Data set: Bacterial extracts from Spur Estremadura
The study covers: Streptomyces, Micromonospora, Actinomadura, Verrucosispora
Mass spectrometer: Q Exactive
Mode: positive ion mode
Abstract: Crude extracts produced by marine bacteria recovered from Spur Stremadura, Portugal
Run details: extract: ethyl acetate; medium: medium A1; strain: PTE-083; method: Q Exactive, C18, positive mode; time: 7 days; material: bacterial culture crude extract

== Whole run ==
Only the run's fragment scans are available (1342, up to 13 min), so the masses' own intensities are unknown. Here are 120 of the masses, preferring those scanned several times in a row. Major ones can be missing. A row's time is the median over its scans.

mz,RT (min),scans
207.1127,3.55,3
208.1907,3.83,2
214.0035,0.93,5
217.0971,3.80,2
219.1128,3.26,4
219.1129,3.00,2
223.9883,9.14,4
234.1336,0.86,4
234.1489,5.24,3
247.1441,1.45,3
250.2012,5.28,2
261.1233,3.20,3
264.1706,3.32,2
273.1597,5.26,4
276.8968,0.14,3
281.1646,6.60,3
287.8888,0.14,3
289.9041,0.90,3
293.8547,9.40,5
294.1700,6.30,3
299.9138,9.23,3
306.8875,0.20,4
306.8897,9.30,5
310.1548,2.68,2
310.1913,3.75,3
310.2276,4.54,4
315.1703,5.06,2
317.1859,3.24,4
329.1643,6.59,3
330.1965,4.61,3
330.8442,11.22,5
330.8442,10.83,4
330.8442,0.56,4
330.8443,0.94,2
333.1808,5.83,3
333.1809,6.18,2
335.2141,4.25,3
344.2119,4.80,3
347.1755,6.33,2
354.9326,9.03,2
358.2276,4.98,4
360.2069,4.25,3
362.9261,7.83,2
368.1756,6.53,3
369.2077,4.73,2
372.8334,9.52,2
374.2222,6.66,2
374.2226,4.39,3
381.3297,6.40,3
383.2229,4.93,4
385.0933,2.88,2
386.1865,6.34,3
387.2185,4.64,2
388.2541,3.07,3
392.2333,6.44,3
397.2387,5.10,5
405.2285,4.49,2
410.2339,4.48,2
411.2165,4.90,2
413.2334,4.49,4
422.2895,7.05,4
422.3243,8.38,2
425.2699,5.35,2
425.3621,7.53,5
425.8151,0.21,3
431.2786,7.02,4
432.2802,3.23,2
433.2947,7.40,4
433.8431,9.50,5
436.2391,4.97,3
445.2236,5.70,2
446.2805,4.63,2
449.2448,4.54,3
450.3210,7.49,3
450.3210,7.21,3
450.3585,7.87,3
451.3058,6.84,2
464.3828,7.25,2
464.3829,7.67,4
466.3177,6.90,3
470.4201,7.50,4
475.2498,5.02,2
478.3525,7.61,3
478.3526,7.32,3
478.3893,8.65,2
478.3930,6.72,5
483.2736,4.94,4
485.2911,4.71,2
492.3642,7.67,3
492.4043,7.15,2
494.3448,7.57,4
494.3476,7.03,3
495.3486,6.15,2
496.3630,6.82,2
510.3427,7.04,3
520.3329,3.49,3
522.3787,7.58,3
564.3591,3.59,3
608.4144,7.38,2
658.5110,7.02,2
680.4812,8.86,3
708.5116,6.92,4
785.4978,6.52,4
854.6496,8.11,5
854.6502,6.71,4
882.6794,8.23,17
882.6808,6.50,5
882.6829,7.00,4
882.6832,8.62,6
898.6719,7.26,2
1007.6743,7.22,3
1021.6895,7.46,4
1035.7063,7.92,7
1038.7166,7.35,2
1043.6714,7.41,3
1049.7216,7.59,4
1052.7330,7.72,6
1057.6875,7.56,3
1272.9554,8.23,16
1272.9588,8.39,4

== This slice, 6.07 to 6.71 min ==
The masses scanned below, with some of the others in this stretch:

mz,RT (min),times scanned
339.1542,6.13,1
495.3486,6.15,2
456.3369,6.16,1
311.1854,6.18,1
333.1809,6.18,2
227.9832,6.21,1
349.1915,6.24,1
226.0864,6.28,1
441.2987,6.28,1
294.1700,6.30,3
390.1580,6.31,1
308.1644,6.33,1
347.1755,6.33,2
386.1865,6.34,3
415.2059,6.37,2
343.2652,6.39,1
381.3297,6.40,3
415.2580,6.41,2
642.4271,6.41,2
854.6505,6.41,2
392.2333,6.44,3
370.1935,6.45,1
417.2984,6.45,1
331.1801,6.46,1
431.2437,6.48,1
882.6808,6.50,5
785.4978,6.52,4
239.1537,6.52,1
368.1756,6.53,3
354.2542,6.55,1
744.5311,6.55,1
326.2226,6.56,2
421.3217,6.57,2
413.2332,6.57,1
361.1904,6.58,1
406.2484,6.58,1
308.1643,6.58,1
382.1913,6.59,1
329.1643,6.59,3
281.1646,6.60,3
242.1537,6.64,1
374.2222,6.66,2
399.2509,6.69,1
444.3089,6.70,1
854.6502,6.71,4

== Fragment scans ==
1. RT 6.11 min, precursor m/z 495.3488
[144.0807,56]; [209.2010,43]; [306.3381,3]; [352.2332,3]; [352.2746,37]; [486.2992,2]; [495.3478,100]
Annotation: Tentative composition C33H43N4+. (p = 0.83).
Fragment ions:
- m/z 144.0807 C10H10N+
- m/z 209.2010 C13H25N2+
- m/z 352.2746 C23H34N3+
- m/z 495.3478 precursor
Possible structures for C33H42N4 [M+H]+ (probability):
- Auricularine, CC1=CC2C(C(c3[nH]c4ccccc4c3CCN(C)C)C34CCN(C)C23Nc2ccccc24)C(C)(C)C1, p=0.20
- other, p=0.80

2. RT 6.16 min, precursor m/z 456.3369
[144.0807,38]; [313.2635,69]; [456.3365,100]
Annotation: Tentative composition C31H42N3+. (p = 0.67).
Fragment ions:
- m/z 144.0807 C10H10N+
- m/z 313.2635 C21H33N2+
- m/z 456.3365 precursor

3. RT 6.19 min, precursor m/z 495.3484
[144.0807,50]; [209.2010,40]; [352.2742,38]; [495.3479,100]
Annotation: Tentative composition C33H43N4+. (p = 0.83).
Fragment ions:
- m/z 144.0807 C10H10N+
- m/z 209.2010 C13H25N2+
- m/z 352.2742 C23H34N3+
- m/z 495.3479 precursor
Possible structures for C33H42N4 [M+H]+ (probability):
- Auricularine, CC1=CC2C(C(c3[nH]c4ccccc4c3CCN(C)C)C34CCN(C)C23Nc2ccccc24)C(C)(C)C1, p=0.20
- other, p=0.80

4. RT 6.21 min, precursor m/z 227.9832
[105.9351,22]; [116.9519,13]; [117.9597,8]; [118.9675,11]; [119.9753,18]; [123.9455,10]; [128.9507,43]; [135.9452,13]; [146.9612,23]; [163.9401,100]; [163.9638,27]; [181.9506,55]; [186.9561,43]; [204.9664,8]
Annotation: Likely inorganic or metal-containing ion. (p = 0.80)

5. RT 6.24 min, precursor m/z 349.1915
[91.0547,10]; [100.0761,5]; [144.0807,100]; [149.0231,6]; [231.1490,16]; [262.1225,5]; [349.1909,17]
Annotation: C22H25N2O2+; most likely C22H24N2O2 as [M+H]+. No structure assigned. (p = 0.75).
Fragment ions:
- m/z 91.0547 C7H7+
- m/z 100.0761 C5H10NO+
- m/z 144.0807 C10H10N+
- m/z 231.1490 C14H19N2O+
- m/z 262.1225 C18H16NO+
- m/z 349.1909 precursor

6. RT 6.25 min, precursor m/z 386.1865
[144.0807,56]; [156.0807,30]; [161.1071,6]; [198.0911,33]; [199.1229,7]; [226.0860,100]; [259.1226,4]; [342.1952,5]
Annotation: C24H24N3O2+; most likely C24H23N3O2 as [M+H]+. No structure assigned. (p = 0.96).
Fragment ions:
- m/z 144.0807 C10H10N+
- m/z 156.0807 C11H10N+
- m/z 161.1071 C10H13N2+
- m/z 198.0911 C13H12NO+
- m/z 199.1229 C13H15N2+
- m/z 226.0860 C14H12NO2+
- m/z 259.1226 C18H15N2+
- m/z 342.1952 C23H24N3+
Possible structures for C24H23N3O2 [M+H]+ (probability):
- CC(=O)N(CC(=O)NCCc1c[nH]c2ccccc12)c1cccc2ccccc12 (in silico), p=0.10
- O=C(Cn1cc(C(=O)C2CC2)c2ccccc21)NCCc1c[nH]c2ccccc12, p=0.04
- other, p=0.86

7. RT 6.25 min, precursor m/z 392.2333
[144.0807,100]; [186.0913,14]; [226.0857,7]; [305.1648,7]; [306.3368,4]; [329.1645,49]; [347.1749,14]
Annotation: C24H30N3O2+; most likely C24H29N3O2 as [M+H]+. No structure assigned. (p = 0.83). Class: Indoles and derivatives.
Fragment ions:
- m/z 144.0807 C10H10N+
- m/z 186.0913 C12H12NO+
- m/z 226.0857 C14H12NO2+
- m/z 305.1648 C20H21N2O+
- m/z 329.1645 C22H21N2O+
- m/z 347.1749 C22H23N2O2+

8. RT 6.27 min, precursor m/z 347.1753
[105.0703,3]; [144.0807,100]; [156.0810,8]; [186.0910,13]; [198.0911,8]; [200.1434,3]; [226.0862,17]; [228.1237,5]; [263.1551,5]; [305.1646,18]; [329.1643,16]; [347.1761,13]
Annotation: The ion is C22H23N2O2+. (p = 0.96).
Fragment ions:
- m/z 144.0807 C10H10N+
- m/z 156.0810 C11H10N+
- m/z 186.0910 C12H12NO+
- m/z 198.0911 C13H12NO+
- m/z 226.0862 C14H12NO2+
- m/z 263.1551 C18H19N2+
- m/z 305.1646 C20H21N2O+
- m/z 329.1643 C22H21N2O+
- m/z 347.1761 precursor

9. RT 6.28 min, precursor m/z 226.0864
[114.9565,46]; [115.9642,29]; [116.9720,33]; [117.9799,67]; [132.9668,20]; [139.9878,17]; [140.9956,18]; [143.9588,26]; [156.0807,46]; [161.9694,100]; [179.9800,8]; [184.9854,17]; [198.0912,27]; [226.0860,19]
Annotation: Neutral losses: CO to 198.0912. Small ions: 156.0807 C11H10N+.

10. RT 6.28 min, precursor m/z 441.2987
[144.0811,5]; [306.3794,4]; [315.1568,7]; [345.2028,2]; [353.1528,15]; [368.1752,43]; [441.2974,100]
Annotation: Tentative composition C26H42NaO4+. This scan alone may not settle the call.

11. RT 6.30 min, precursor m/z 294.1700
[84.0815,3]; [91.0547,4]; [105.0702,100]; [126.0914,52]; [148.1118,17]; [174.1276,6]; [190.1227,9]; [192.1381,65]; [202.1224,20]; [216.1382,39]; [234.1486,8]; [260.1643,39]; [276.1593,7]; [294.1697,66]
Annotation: The ion is C16H24NO4+. (p = 0.96).
Fragment ions:
- m/z 105.0702 C8H9+
- m/z 126.0914 C7H12NO+
- m/z 148.1118 C10H14N+
- m/z 174.1276 C12H16N+
- m/z 190.1227 C12H16NO+
- m/z 192.1381 C12H18NO+
- m/z 202.1224 C13H16NO+
- m/z 216.1382 C14H18NO+
- m/z 234.1486 C14H20NO2+
- m/z 276.1593 C16H22NO3+
- m/z 294.1697 precursor

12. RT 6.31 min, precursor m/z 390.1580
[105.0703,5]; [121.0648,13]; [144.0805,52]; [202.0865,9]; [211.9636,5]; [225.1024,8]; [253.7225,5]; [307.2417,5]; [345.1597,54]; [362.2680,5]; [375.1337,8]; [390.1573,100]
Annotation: C24H21N3NaO+; most likely C24H21N3O as [M+Na]+. No structure assigned. Another ion of the same compound would help confirm this. (p = 0.84).
Fragment ions:
- m/z 105.0703 C8H9+
- m/z 121.0648 C8H9O+
- m/z 144.0805 C10H10N+
- m/z 225.1024 C14H13N2O+
- m/z 375.1337 C23H18N3NaO+•
- m/z 390.1573 precursor

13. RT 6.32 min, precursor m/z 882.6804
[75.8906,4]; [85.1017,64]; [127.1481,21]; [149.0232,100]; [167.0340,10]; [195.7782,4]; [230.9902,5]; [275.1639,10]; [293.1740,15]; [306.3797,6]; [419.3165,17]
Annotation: Small ions: 127.1481 C9H19+, 85.1017 C6H13+.

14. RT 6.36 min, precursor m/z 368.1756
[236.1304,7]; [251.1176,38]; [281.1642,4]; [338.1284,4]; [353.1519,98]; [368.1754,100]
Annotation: C24H22N3O+; most likely C24H21N3O as [M+H]+. No structure assigned. (p = 0.90).
Fragment ions:
- m/z 251.1176 C16H15N2O+
- m/z 338.1284 C22H16N3O+
- m/z 353.1519 C23H19N3O+•
- m/z 368.1754 precursor

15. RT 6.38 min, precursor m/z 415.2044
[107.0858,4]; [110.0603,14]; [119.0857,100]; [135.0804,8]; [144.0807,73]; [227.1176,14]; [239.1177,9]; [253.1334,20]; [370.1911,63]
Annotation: Small ions: 144.0807 C10H10N+, 119.0857 C9H11+, 110.0603 C6H8NO+.

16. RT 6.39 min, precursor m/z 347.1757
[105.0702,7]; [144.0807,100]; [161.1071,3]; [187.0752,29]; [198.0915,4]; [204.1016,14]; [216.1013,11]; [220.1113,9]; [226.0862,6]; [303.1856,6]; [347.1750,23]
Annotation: C22H23N2O2+; most likely C22H22N2O2 as [M+H]+. No structure assigned. (p = 0.82).
Fragment ions:
- m/z 105.0702 C8H9+
- m/z 144.0807 C10H10N+
- m/z 187.0752 C12H11O2+
- m/z 204.1016 C12H14NO2+
- m/z 216.1013 C13H14NO2+
- m/z 220.1113 C16H14N+
- m/z 226.0862 C14H12NO2+
- m/z 303.1856 C21H23N2+
- m/z 347.1750 precursor
Possible structures for C22H22N2O2 [M+H]+ (probability):
- O=C(Cc1ccc(C(=O)C2CC2)cc1)NCCc1c[nH]c2ccccc12 (in silico), p=0.13
- COC1CC(C(=O)NCCc2c[nH]c3ccccc23)=Cc2ccccc21 (in silico), p=0.03
- other, p=0.84

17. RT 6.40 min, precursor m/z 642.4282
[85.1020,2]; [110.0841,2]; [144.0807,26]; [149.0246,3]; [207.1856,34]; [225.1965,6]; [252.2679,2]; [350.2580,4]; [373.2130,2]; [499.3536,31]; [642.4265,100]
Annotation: Small ions: 144.0807 C10H10N+, 85.1020 C6H13+.

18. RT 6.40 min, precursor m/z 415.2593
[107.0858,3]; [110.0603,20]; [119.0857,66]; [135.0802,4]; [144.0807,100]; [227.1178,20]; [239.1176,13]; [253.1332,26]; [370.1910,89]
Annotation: Tentative composition C24H35N2O4+. Another ion of the same compound would help confirm this. (p = 0.56).
Fragment ions:
- m/z 110.0603 C6H8NO+
- m/z 119.0857 C9H11+
- m/z 144.0807 C10H10N+
- m/z 227.1178 C14H15N2O+
- m/z 239.1176 C15H15N2O+
- m/z 253.1332 C16H17N2O+

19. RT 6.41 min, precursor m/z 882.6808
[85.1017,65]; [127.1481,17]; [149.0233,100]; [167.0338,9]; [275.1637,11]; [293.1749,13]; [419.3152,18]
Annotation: Small ions: 127.1481 C9H19+, 85.1017 C6H13+.

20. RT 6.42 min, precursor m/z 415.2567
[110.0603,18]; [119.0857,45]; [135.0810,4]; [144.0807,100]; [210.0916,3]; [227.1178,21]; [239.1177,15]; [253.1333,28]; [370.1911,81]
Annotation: Small ions: 144.0807 C10H10N+, 119.0857 C9H11+, 110.0603 C6H8NO+.

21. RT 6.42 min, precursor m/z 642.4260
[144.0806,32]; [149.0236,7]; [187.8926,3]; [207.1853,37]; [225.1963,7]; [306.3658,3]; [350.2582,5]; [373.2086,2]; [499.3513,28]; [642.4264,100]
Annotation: Small ions: 144.0806 C10H10N+. Tentative formulas, best first: C40H56N3O4+, score 0.08.

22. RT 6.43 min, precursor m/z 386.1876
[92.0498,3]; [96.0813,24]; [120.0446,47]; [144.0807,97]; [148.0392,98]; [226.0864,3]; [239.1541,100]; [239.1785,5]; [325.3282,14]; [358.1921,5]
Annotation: C24H24N3O2+; most likely C24H23N3O2 as [M+H]+. No structure assigned. This scan alone may not settle the call. (p = 0.86).
Fragment ions:
- m/z 96.0813 C6H10N+
- m/z 120.0446 C7H6NO+
- m/z 144.0807 C10H10N+
- m/z 148.0392 C8H6NO2+
- m/z 239.1541 C16H19N2+
- m/z 358.1921 C23H24N3O+
Possible structures for C24H23N3O2 [M+H]+ (probability):
- CC(=O)N(CC(=O)NCCc1c[nH]c2ccccc12)c1cccc2ccccc12 (in silico), p=0.08
- O=C(Cn1cc(C(=O)C2CC2)c2ccccc21)NCCc1c[nH]c2ccccc12, p=0.03
- other, p=0.89

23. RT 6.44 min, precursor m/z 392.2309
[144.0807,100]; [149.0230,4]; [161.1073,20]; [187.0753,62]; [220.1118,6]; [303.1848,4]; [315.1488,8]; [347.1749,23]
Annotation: Small ions: 161.1073 C10H13N2+, 144.0807 C10H10N+.

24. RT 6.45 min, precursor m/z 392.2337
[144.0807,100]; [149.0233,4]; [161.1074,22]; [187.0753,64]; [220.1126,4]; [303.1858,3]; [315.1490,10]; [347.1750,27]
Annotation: C24H30N3O2+; most likely C24H29N3O2 as [M+H]+. No structure assigned. This scan alone may not settle the call. (p = 0.71).
Fragment ions:
- m/z 144.0807 C10H10N+
- m/z 161.1074 C10H13N2+
- m/z 187.0753 C12H11O2+
- m/z 315.1490 C21H19N2O+
- m/z 347.1750 C22H23N2O2+

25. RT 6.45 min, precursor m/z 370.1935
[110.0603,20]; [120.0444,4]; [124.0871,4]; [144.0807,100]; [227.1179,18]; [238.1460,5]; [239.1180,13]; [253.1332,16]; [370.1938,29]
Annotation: Small ions: 144.0807 C10H10N+, 110.0603 C6H8NO+. Tentative formulas, best first: C21H28N3OS+, score 0.15.

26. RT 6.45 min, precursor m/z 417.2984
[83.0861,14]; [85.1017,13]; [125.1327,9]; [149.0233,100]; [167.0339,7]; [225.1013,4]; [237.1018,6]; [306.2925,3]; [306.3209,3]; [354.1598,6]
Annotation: C26H41O4+; most likely C26H40O4 as [M+H]+. No structure assigned. (p = 0.77).
Fragment ions:
- m/z 83.0861 C6H11+
- m/z 85.1017 C6H13+
- m/z 125.1327 C9H17+
- m/z 149.0233 C8H5O3+
- m/z 167.0339 C8H7O4+
Possible structures for C26H40O4 [M+H]+ (probability):
- CCCCCC=CCCOC(=O)c1ccccc1C(=O)OCCCCCCCCC (in silico), p=0.13
- other, p=0.87

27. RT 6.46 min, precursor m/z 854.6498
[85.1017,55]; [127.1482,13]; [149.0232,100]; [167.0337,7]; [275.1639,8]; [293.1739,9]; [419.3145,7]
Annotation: C52H88NO8+; most likely C26H42O4 as [2M+NH4]+. No structure assigned. Another ion of the same compound would help confirm this. (p = 0.77).
Fragment ions:
- m/z 85.1017 C6H13+
- m/z 127.1482 C9H19+
- m/z 149.0232 C8H5O3+
- m/z 167.0337 C8H7O4+
- m/z 275.1639 C17H23O3+
- m/z 293.1739 C17H25O4+
- m/z 419.3145 C26H43O4+

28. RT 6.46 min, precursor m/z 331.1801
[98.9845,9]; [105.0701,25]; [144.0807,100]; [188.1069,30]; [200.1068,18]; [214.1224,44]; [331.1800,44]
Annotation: Tentative composition C22H23N2O+. (p = 0.63). Class: Indoles and derivatives.
Fragment ions:
- m/z 105.0701 C8H9+
- m/z 144.0807 C10H10N+
- m/z 188.1069 C12H14NO+
- m/z 200.1068 C13H14NO+
- m/z 214.1224 C14H16NO+
- m/z 331.1800 precursor
Possible structures for C22H22N2O [M+H]+ (probability):
- 3-[2-(1H-indol-3-yl)ethylamino]-5-phenylcyclohex-2-en-1-one, O=C1C=C(NCCc2c[nH]c3ccccc23)CC(c2ccccc2)C1, p=0.26
- other, p=0.74

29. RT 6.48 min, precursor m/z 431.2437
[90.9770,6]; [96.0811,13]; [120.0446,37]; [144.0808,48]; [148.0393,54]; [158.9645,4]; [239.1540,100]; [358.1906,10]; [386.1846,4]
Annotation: Small ions: 144.0808 C10H10N+, 96.0811 C6H10N+. Tentative formulas, best first: C26H31N4O2+, score 0.41.

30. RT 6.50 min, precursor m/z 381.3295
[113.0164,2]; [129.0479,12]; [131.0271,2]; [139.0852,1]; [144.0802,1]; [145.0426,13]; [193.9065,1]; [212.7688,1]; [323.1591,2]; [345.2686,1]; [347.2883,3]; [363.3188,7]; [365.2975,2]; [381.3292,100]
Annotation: Neutral losses: H2O to 363.3188. Small ions: 144.0802 C10H10N+.

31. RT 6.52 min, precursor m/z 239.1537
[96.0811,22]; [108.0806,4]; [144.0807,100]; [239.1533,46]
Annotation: The ion is C16H19N2+. (p = 0.98).
Fragment ions:
- m/z 96.0811 C6H10N+
- m/z 108.0806 C7H10N+
- m/z 144.0807 C10H10N+
- m/z 239.1533 precursor

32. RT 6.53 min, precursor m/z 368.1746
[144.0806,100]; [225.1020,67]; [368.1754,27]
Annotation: C24H22N3O+; most likely C24H21N3O as [M+H]+. No structure assigned. (p = 0.76).
Fragment ions:
- m/z 144.0806 C10H10N+
- m/z 225.1020 C14H13N2O+
- m/z 368.1754 precursor

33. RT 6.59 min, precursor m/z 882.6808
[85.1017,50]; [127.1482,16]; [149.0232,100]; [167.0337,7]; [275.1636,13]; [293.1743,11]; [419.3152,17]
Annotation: Small ions: 127.1482 C9H19+, 85.1017 C6H13+.

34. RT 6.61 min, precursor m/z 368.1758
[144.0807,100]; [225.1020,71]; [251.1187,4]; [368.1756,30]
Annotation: C24H22N3O+; most likely C24H21N3O as [M+H]+. No structure assigned. (p = 0.76).
Fragment ions:
- m/z 144.0807 C10H10N+
- m/z 225.1020 C14H13N2O+
- m/z 251.1187 C16H15N2O+
- m/z 368.1756 precursor

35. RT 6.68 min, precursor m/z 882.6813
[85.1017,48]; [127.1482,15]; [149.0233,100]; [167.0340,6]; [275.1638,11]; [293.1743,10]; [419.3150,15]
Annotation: Small ions: 127.1482 C9H19+, 85.1017 C6H13+.

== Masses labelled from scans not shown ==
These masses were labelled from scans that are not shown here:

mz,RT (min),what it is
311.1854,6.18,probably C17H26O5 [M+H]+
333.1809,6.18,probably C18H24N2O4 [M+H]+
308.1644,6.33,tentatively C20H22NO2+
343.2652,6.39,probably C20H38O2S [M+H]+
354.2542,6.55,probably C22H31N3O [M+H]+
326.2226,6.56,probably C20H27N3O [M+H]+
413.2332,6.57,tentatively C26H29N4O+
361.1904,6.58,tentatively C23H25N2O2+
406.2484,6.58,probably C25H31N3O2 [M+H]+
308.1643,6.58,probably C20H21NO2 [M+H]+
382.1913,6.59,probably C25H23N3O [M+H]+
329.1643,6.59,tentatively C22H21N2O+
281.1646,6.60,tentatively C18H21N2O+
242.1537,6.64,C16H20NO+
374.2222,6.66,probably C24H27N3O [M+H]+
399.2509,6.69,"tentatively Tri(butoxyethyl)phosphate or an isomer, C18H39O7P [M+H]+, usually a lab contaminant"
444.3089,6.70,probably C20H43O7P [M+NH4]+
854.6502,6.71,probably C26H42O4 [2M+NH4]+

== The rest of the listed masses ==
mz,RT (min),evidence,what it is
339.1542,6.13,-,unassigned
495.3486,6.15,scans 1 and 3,tentatively C33H43N4+
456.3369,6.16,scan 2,tentatively C31H42N3+
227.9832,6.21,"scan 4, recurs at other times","probably an inorganic or metal-containing ion (perhaps background, or a peak's tail)"
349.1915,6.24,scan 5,probably C22H24N2O2 [M+H]+
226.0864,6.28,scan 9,unassigned
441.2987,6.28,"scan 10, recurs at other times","tentatively C26H42NaO4+ (perhaps background, or a peak's tail)"
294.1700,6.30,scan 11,C16H24NO4+
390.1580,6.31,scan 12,probably C24H21N3O [M+Na]+
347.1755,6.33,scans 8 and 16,probably C22H22N2O2 [M+H]+
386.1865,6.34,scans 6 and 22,probably C24H23N3O2 [M+H]+
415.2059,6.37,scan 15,unassigned
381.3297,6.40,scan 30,unassigned
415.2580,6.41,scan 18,tentatively C24H35N2O4+
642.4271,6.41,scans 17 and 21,unassigned
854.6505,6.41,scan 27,probably C26H42O4 [2M+NH4]+
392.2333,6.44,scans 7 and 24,probably C24H29N3O2 [M+H]+
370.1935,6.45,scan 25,unassigned
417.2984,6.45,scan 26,probably C26H40O4 [M+H]+
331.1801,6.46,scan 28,tentatively C22H23N2O+
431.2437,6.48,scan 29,unassigned
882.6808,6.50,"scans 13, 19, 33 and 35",unassigned
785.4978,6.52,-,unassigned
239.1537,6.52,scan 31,C16H19N2+
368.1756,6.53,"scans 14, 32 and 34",probably C24H21N3O [M+H]+
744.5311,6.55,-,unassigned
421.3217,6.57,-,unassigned